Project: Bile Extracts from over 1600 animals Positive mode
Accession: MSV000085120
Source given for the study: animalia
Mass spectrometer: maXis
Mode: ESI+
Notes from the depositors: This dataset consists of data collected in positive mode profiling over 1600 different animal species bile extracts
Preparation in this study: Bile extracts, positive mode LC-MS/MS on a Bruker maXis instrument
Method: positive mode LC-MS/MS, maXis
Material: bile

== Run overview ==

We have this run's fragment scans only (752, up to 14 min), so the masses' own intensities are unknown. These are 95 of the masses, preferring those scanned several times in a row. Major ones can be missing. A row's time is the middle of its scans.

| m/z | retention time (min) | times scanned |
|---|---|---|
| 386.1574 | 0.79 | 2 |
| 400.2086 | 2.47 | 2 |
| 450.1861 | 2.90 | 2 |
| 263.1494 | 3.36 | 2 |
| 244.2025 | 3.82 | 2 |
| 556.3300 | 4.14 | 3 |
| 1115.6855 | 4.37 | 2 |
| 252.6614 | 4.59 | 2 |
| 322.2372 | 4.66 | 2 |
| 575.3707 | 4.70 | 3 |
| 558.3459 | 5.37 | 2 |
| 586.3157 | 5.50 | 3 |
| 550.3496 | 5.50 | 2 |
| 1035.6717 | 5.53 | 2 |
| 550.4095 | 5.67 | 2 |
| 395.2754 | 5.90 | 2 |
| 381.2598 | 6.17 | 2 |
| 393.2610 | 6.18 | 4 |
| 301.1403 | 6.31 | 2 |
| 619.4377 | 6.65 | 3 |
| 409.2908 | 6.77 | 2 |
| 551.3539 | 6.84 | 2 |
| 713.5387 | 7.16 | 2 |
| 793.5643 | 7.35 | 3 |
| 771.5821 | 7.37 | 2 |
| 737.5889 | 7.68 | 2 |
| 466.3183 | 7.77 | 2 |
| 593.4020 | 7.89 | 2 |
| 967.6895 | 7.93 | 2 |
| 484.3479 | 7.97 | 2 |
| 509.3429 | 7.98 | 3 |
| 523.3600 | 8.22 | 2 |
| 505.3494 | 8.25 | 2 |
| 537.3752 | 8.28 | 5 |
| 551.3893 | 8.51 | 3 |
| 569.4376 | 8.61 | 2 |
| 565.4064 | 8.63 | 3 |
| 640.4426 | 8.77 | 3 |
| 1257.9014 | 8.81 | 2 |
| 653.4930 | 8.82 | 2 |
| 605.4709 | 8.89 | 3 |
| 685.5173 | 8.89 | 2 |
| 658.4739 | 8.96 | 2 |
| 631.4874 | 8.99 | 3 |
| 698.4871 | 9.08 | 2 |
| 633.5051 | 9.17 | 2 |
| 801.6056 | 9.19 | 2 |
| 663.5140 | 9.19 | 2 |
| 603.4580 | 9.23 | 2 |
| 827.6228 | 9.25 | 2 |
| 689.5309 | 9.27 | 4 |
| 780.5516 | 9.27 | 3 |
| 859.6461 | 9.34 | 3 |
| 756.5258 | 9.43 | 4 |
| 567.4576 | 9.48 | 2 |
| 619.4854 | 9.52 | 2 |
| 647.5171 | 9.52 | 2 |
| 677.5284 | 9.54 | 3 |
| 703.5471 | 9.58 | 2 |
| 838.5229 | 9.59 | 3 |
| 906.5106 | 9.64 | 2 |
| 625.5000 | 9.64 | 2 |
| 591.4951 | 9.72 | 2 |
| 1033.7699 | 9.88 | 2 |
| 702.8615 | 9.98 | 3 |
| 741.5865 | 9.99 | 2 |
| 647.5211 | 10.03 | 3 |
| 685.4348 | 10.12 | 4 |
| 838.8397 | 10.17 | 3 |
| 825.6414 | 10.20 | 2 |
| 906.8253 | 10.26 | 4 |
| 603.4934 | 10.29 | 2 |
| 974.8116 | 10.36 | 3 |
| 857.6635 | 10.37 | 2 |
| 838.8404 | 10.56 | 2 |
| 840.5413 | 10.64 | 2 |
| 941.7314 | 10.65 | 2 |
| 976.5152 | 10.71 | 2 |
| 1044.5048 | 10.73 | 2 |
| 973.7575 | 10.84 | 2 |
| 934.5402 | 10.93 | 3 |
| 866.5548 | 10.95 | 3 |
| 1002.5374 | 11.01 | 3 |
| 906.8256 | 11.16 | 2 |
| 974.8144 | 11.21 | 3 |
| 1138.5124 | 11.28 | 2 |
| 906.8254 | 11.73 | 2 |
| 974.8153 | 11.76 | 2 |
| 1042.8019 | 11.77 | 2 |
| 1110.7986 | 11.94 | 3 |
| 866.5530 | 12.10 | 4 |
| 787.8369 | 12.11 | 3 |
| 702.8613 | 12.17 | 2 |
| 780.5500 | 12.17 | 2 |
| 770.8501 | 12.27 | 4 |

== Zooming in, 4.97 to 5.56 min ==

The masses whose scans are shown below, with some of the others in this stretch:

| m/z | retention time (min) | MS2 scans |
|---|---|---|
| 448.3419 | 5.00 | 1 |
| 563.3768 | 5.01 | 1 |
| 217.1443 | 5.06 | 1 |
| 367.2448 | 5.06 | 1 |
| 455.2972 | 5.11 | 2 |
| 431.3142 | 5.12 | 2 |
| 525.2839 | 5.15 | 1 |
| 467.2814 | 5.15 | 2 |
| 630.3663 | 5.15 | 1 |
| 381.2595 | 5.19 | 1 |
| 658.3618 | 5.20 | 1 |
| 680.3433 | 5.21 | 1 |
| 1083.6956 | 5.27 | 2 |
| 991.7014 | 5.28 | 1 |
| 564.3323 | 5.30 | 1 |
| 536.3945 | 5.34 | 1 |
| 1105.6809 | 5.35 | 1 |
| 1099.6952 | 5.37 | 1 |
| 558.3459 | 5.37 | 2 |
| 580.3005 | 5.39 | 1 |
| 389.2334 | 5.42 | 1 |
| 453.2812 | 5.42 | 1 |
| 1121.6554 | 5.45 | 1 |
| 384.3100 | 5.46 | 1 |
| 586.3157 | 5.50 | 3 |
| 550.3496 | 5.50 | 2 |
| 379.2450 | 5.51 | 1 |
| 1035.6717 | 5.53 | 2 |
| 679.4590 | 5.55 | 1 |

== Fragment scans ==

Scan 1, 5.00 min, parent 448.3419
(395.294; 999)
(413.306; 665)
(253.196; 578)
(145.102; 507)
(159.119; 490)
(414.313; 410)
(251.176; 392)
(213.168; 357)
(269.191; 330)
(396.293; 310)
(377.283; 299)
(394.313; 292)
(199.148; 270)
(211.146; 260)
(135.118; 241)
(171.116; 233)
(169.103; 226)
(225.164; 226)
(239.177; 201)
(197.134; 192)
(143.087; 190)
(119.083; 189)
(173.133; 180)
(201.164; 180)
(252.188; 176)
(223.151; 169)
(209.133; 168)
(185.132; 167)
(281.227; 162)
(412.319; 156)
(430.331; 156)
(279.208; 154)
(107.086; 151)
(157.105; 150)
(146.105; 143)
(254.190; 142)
Tentative composition C27H46NO4+. Class: Steroids and steroid derivatives.
Peaks:
  107.086 C8H11+
  145.102 C11H13+
  171.116 C13H15+
  173.133 C13H17+
  185.132 C14H17+
  197.134 C15H17+
  199.148 C15H19+
  201.164 C15H21+
  209.133 C16H17+
  211.146 C16H19+
  225.164 C17H21+
  239.177 C18H23+
  377.283 C27H37O+
  394.313 C27H40NO+ (loss of 3 H2O)
  395.294 C27H39O2+ (loss of 2 H2O + NH3)
  396.293 C26H38NO2+
  412.319 C27H42NO2+ (loss of 2 H2O)
  413.306 C27H41O3+ (loss of H2O + NH3)
  430.331 C27H44NO3+ (loss of H2O)

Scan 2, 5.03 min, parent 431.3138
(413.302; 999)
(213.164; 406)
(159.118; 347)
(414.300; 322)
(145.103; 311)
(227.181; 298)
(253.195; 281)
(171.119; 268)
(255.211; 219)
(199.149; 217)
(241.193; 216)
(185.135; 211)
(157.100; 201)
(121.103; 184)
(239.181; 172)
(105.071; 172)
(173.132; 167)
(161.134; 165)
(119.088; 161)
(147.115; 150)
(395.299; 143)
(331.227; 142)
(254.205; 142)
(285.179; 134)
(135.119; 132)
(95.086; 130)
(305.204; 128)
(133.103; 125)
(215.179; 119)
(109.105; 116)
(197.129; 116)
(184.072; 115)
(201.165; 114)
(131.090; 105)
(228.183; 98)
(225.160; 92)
Level 2: C27H46O6 | [M+H-2H2O]+ | CC(CCCC(CO)C(=O)O)C1CCC2C3C(O)CC4CC(O)CCC4(C)C3CC(O)C12C The spectrum does not separate it from Varanic acid (CC(CCC(O)C(C)C(=O)O)C1CCC2C3C(O)CC4CC(O)CCC4(C)C3CC(O)C12C).
Peaks:
  95.086 C7H11+
  105.071 C8H9+
  121.103 C9H13+
  133.103 C10H13+
  157.100 C12H13+
  159.118 C12H15+
  161.134 C12H17+
  173.132 C13H17+
  199.149 C15H19+
  201.165 C15H21+
  213.164 C16H21+
  215.179 C16H23+
  227.181 C17H23+
  239.181 C18H23+
  241.193 C18H25+
  253.195 C19H25+
  255.211 C19H27+
  331.227 C21H31O3+
  413.302 C27H41O3+ (loss of H2O)

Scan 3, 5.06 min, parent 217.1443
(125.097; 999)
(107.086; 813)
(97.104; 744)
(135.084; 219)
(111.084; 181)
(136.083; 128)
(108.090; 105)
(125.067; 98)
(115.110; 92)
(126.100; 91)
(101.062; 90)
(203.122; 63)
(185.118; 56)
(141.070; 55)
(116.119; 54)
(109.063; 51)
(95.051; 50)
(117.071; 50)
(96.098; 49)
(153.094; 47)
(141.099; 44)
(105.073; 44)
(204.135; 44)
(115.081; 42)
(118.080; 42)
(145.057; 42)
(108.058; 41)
Tentative composition C11H21O4+.
Peaks:
  107.086 C8H11+
  117.071 C9H9+
  125.097 C8H13O+ (loss of C3H8O3)
  185.118 C10H17O3+ (loss of CH4O)

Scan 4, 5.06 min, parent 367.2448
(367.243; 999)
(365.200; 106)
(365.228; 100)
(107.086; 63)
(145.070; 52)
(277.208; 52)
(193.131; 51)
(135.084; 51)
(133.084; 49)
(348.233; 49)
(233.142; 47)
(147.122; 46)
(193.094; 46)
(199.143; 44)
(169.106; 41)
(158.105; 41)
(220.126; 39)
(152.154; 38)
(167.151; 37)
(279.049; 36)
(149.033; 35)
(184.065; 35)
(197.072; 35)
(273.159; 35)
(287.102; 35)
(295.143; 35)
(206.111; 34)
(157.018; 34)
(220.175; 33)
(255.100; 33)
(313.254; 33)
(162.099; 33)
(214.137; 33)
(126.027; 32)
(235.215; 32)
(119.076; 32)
Tentative composition C19H36NaO5+. This ion alone may not settle the call.

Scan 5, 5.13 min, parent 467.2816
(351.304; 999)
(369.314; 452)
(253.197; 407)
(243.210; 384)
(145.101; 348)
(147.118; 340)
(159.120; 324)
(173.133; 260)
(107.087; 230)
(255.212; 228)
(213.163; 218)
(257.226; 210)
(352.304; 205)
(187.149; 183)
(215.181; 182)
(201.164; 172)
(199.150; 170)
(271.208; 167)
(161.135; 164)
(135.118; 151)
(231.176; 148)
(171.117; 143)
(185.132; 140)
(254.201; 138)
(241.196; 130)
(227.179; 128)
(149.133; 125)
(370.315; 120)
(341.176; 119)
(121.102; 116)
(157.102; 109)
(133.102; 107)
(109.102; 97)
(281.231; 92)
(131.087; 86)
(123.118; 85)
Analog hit: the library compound | CC(CCCC(C)(O)COS(=O)(=O)O)C1CCC2C3C(O)CC4CC(O)CCC4(C)C3CC(O)C12C | [M+H-2H2O]+ | delta -30.0106 | -CH2O. Ion formula C26H43O5S+. The formula is firmer than the structure.
Peaks:
  109.102 C8H13+
  121.102 C9H13+
  131.087 C10H11+
  133.102 C10H13+
  145.101 C11H13+
  149.133 C11H17+
  157.102 C12H13+
  159.120 C9H19S+
  161.135 C9H21S+
  171.117 C13H15+
  173.133 C13H17+
  185.132 C14H17+
  187.149 C14H19+
  199.150 C12H23S+
  201.164 C15H21+
  213.163 C16H21+
  215.181 C13H27S+
  227.179 C17H23+
  243.210 C18H27+
  257.226 C19H29+
  281.231 C18H33S+
  351.304 C23H43S+
  369.314 C26H41O+ (loss of H2O4S)

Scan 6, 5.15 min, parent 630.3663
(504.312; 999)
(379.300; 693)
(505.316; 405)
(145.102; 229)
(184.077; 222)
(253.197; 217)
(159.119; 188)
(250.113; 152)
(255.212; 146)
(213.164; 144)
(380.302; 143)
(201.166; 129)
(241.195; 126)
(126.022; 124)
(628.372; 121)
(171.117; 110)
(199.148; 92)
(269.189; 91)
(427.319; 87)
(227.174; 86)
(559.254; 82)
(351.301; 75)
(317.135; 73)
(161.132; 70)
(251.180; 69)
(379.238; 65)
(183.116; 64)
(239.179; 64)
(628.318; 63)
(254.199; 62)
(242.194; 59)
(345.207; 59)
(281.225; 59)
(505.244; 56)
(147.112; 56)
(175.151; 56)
Low-mass fragments fit 171.117 C13H15+, 161.132 C12H17+, 145.102 C11H13+. No formula scored well. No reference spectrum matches.

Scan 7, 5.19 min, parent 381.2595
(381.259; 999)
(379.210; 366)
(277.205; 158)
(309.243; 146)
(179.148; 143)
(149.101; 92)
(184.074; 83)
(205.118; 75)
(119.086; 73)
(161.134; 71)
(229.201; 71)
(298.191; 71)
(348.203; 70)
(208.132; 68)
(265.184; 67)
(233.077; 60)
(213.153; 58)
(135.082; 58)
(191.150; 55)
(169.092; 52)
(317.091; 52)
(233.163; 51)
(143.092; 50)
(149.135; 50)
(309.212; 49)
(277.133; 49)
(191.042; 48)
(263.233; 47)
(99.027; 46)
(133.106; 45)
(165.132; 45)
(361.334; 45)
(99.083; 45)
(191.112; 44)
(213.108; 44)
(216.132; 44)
Tentative composition C20H38NaO5+. This ion alone may not settle the call.

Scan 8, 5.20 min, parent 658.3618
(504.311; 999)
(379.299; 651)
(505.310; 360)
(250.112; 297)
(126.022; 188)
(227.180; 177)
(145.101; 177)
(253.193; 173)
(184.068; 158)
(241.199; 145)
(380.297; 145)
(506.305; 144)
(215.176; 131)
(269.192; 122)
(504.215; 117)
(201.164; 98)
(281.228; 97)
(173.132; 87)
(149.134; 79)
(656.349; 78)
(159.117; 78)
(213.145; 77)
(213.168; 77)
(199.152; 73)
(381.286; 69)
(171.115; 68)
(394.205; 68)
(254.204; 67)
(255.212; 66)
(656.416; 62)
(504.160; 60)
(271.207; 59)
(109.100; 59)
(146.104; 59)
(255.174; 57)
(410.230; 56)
Tentative composition C35H54NaO10+. The selected precursor is its M+1 isotope peak.

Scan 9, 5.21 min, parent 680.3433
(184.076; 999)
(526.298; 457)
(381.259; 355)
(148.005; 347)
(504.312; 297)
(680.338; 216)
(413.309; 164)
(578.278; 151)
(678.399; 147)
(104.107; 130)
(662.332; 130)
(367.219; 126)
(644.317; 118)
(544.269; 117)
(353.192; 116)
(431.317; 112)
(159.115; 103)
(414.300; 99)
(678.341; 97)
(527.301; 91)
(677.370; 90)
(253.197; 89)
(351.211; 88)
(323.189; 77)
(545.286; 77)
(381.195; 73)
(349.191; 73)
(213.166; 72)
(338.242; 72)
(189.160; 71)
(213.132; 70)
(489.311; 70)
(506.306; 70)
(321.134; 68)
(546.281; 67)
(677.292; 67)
Precursor loses H2O to 662.332, C6H8O6 to 504.312. Low-mass fragments fit 104.107 C5H14NO+. No formula scored well. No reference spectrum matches.

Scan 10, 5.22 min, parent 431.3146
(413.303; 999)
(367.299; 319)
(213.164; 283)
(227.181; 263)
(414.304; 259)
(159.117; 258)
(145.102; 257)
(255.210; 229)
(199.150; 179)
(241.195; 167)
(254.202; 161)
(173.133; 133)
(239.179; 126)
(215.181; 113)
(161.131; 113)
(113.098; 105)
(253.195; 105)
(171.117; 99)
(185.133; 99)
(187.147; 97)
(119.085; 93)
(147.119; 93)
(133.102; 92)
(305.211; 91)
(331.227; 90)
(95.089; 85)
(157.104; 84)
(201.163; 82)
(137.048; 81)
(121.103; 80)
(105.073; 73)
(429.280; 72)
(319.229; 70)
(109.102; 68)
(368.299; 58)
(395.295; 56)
The ion is C27H43O4+. Class: Steroids and steroid derivatives.
Peaks:
  109.102 C8H13+
  119.085 C9H11+
  133.102 C10H13+
  145.102 C11H13+
  159.117 C12H15+
  161.131 C12H17+
  171.117 C13H15+
  173.133 C13H17+
  185.133 C14H17+
  187.147 C14H19+
  199.150 C15H19+
  201.163 C15H21+
  213.164 C16H21+
  215.181 C16H23+
  227.181 C17H23+
  239.179 C18H23+
  241.195 C18H25+
  253.195 C19H25+
  255.210 C19H27+
  305.211 C19H29O3+
  319.229 C20H31O3+
  331.227 C21H31O3+
  367.299 C26H39O+ (loss of CH2O2 + H2O)
  395.295 C27H39O2+ (loss of 2 H2O)
  413.303 C27H41O3+ (loss of H2O)

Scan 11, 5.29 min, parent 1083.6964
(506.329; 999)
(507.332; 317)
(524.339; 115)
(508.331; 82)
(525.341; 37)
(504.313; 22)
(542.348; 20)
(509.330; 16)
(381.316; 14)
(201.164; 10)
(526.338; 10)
The ion is C58H103N2O12S2+. Class: Steroids and steroid derivatives.

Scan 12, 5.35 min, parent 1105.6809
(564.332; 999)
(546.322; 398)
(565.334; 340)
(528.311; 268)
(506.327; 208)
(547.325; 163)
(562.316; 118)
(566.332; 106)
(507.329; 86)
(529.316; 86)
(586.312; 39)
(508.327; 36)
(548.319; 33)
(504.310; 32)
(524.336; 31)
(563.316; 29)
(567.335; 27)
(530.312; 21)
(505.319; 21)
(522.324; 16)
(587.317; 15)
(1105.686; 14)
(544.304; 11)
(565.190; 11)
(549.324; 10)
Tentative composition C58H102N2NaO12S2+. Some main peaks are unassigned, so the spectrum may be mixed.

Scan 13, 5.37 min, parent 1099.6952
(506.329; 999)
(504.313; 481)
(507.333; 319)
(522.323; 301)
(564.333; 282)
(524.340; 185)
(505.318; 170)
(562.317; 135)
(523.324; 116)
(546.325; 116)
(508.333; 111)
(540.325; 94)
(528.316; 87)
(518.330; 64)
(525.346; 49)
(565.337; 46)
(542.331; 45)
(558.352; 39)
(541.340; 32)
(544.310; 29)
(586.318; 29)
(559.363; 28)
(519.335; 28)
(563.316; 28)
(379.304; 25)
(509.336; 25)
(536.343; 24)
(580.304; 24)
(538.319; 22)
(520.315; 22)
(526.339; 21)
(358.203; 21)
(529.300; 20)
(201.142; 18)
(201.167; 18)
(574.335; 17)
Tentatively the lipid PC 19:1 (C27H52NO8P, [2M+H]+). This ion alone may not settle the call.

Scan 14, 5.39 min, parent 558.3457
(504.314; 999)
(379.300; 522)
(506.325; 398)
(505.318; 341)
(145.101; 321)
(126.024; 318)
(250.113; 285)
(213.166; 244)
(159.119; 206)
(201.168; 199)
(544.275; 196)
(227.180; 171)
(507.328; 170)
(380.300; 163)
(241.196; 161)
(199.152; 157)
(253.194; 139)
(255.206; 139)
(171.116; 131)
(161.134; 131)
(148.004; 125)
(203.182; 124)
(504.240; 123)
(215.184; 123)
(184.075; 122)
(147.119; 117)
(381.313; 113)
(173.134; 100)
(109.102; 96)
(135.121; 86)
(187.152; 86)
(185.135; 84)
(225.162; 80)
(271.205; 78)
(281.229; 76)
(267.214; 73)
[M+H]+ of C29H51NO7S; a weak lead is CC(CCCC(C)C1CCC2C3C(O)CC4CC(O)CCC4(C)C3CC(O)C12C)C(=O)NCCS(=O)(=O)O or something close to it. Class: Steroids and steroid derivatives.
Candidates for C29H51NO7S [M+H]+, with the chance of each:
  CC(CCCC(C)C1CCC2C3C(O)CC4CC(O)CCC4(C)C3CC(O)C12C)C(=O)NCCS(=O)(=O)O: 0.40
  CC(CCCC(C)C1CCC2C3C(O)CC4CC(O)CC(O)C4(C)C3CCC12C)C(=O)NCCS(=O)(=O)O: 0.06
  not listed: 0.54
Peaks:
  109.102 C8H13+
  145.101 C11H13+
  147.119 C8H19S+
  159.119 C9H19S+
  161.134 C9H21S+
  171.116 C13H15+
  173.134 C10H21S+
  184.075 C12H10NO+
  185.135 C11H21S+
  187.152 C11H23S+
  199.152 C12H23S+
  201.168 C12H25S+
  203.182 C12H27S+
  213.166 C13H25S+
  215.184 C13H27S+
  225.162 C17H21+
  227.180 C17H23+
  253.194 C19H25+
  267.214 C17H31S+
  271.205 C19H27O+
  381.313 C27H41O+
  504.314 C29H46NO4S+ (loss of 3 H2O)

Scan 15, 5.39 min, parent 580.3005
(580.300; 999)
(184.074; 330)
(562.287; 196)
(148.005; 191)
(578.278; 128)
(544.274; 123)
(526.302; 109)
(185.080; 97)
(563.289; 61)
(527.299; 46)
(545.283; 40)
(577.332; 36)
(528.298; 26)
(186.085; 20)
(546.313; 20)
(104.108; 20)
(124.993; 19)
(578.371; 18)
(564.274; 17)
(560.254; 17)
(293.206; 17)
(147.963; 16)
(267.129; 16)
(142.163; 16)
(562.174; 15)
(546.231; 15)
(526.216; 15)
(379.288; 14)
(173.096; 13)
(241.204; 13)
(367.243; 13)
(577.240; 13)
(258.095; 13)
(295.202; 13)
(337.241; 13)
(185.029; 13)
Precursor loses H2O to 562.287. Low-mass fragments fit 104.108 C5H14NO+. No formula scored well. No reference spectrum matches.

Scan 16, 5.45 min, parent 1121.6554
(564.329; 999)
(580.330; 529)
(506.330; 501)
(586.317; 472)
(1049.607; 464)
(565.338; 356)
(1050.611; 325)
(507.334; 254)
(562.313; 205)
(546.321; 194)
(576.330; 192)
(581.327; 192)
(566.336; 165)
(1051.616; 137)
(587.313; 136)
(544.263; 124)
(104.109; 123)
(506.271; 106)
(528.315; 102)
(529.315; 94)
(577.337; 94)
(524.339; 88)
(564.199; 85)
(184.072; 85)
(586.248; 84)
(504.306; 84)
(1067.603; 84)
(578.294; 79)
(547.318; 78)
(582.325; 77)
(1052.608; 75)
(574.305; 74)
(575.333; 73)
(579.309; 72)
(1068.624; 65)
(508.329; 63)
Tentative composition C58H102KN2O12S2+. This ion alone may not settle the call. Some main peaks are unassigned, so the spectrum may be mixed.

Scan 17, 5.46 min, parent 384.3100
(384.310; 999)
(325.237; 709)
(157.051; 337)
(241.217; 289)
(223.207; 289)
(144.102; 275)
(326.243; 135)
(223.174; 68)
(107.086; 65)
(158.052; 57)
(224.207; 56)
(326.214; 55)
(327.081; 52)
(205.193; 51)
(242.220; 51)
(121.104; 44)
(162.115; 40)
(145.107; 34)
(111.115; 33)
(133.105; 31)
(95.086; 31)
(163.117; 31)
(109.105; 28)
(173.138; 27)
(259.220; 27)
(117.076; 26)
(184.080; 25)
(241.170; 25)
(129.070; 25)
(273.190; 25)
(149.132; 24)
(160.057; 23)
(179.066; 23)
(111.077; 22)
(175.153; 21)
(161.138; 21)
The ion is C22H42NO4+. Class: Fatty Acyls.
Peaks:
  95.086 C7H11+
  107.086 C8H11+
  144.102 C7H14NO2+
  205.193 C15H25+
  223.207 C15H27O+
  241.217 C15H29O2+
  325.237 C19H33O4+ (loss of C3H9N)
  384.310 precursor

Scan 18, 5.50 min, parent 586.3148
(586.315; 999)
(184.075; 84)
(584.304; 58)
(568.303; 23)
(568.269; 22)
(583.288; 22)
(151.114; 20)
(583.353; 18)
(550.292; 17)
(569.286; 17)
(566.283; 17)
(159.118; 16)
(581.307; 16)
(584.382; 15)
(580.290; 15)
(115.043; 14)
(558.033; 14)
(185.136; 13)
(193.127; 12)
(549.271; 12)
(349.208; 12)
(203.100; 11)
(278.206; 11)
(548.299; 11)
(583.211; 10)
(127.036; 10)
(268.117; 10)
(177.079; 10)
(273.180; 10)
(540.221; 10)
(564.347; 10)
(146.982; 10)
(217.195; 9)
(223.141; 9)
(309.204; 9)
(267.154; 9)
Precursor loses NH3 to 569.286, H2O to 568.303, 2 H2O to 550.292. Candidate ion formulas, none certain: C28H48N3O8S+ 0.23. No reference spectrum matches.

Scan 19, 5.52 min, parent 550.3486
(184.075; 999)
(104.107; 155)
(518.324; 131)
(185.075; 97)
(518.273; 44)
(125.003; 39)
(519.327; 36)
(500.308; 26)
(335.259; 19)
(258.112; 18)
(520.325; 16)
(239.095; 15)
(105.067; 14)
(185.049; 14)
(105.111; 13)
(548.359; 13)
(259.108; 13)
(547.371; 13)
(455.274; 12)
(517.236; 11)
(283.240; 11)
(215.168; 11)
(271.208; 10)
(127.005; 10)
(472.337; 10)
Probably PC 19:1, C27H52NO8P, as [M+H]+.
Peaks:
  104.107 C5H14NO+
  518.324 C26H49NO7P+ (loss of CH4O)

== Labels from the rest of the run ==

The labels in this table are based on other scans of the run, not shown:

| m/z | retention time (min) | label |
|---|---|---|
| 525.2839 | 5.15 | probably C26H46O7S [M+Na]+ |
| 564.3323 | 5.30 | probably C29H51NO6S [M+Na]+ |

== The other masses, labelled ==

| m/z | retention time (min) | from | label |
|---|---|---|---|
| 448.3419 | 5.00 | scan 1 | tentatively C27H46NO4+ |
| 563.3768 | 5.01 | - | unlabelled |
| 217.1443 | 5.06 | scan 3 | tentatively C11H21O4+ |
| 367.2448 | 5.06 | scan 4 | tentatively C19H36NaO5+ |
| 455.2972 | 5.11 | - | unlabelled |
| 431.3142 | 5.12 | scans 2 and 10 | putatively CC(CCCC(CO)C(=O)O)C1CCC2C3C(O)CC4CC(O)CCC4(C)C3CC(O)C12C or an isomer, C27H46O6 [M+H-2H2O]+ |
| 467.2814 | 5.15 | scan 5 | C26H43O5S+ |
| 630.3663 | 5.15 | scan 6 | unlabelled |
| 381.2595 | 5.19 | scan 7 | tentatively C20H38NaO5+ |
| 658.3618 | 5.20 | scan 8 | perhaps an isotope peak of C35H54NaO10+ |
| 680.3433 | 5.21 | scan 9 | unlabelled |
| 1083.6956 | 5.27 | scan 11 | C58H103N2O12S2+ |
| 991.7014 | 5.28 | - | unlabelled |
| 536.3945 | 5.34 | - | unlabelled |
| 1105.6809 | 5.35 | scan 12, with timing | probably [2M+Na]+ of the molecule that gives 564.3323 (C29H51NO6S) |
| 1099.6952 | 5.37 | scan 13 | tentatively PC 19:1, C27H52NO8P [2M+H]+ |
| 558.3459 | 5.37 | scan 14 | tentatively CC(CCCC(C)C1CCC2C3C(O)CC4CC(O)CCC4(C)C3CC(O)C12C)C(=O)NCCS(=O)(=O)O or an isomer, C29H51NO7S [M+H]+ |
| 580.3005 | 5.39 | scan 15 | unlabelled |
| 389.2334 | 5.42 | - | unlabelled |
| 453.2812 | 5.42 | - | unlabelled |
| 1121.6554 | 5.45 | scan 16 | tentatively C58H102KN2O12S2+ (the spectrum may be mixed) |
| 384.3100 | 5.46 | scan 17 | C22H42NO4+ |
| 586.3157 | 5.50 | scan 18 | unlabelled |
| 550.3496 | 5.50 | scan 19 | likely PC 19:1, C27H52NO8P [M+H]+ |
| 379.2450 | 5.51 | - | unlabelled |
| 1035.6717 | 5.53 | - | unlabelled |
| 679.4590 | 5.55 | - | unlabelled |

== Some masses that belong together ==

- At 5.30 min, 2 masses probably come from one molecule, C29H51NO6S: 564.3323 [M+Na]+ and 1105.6809 [2M+Na]+.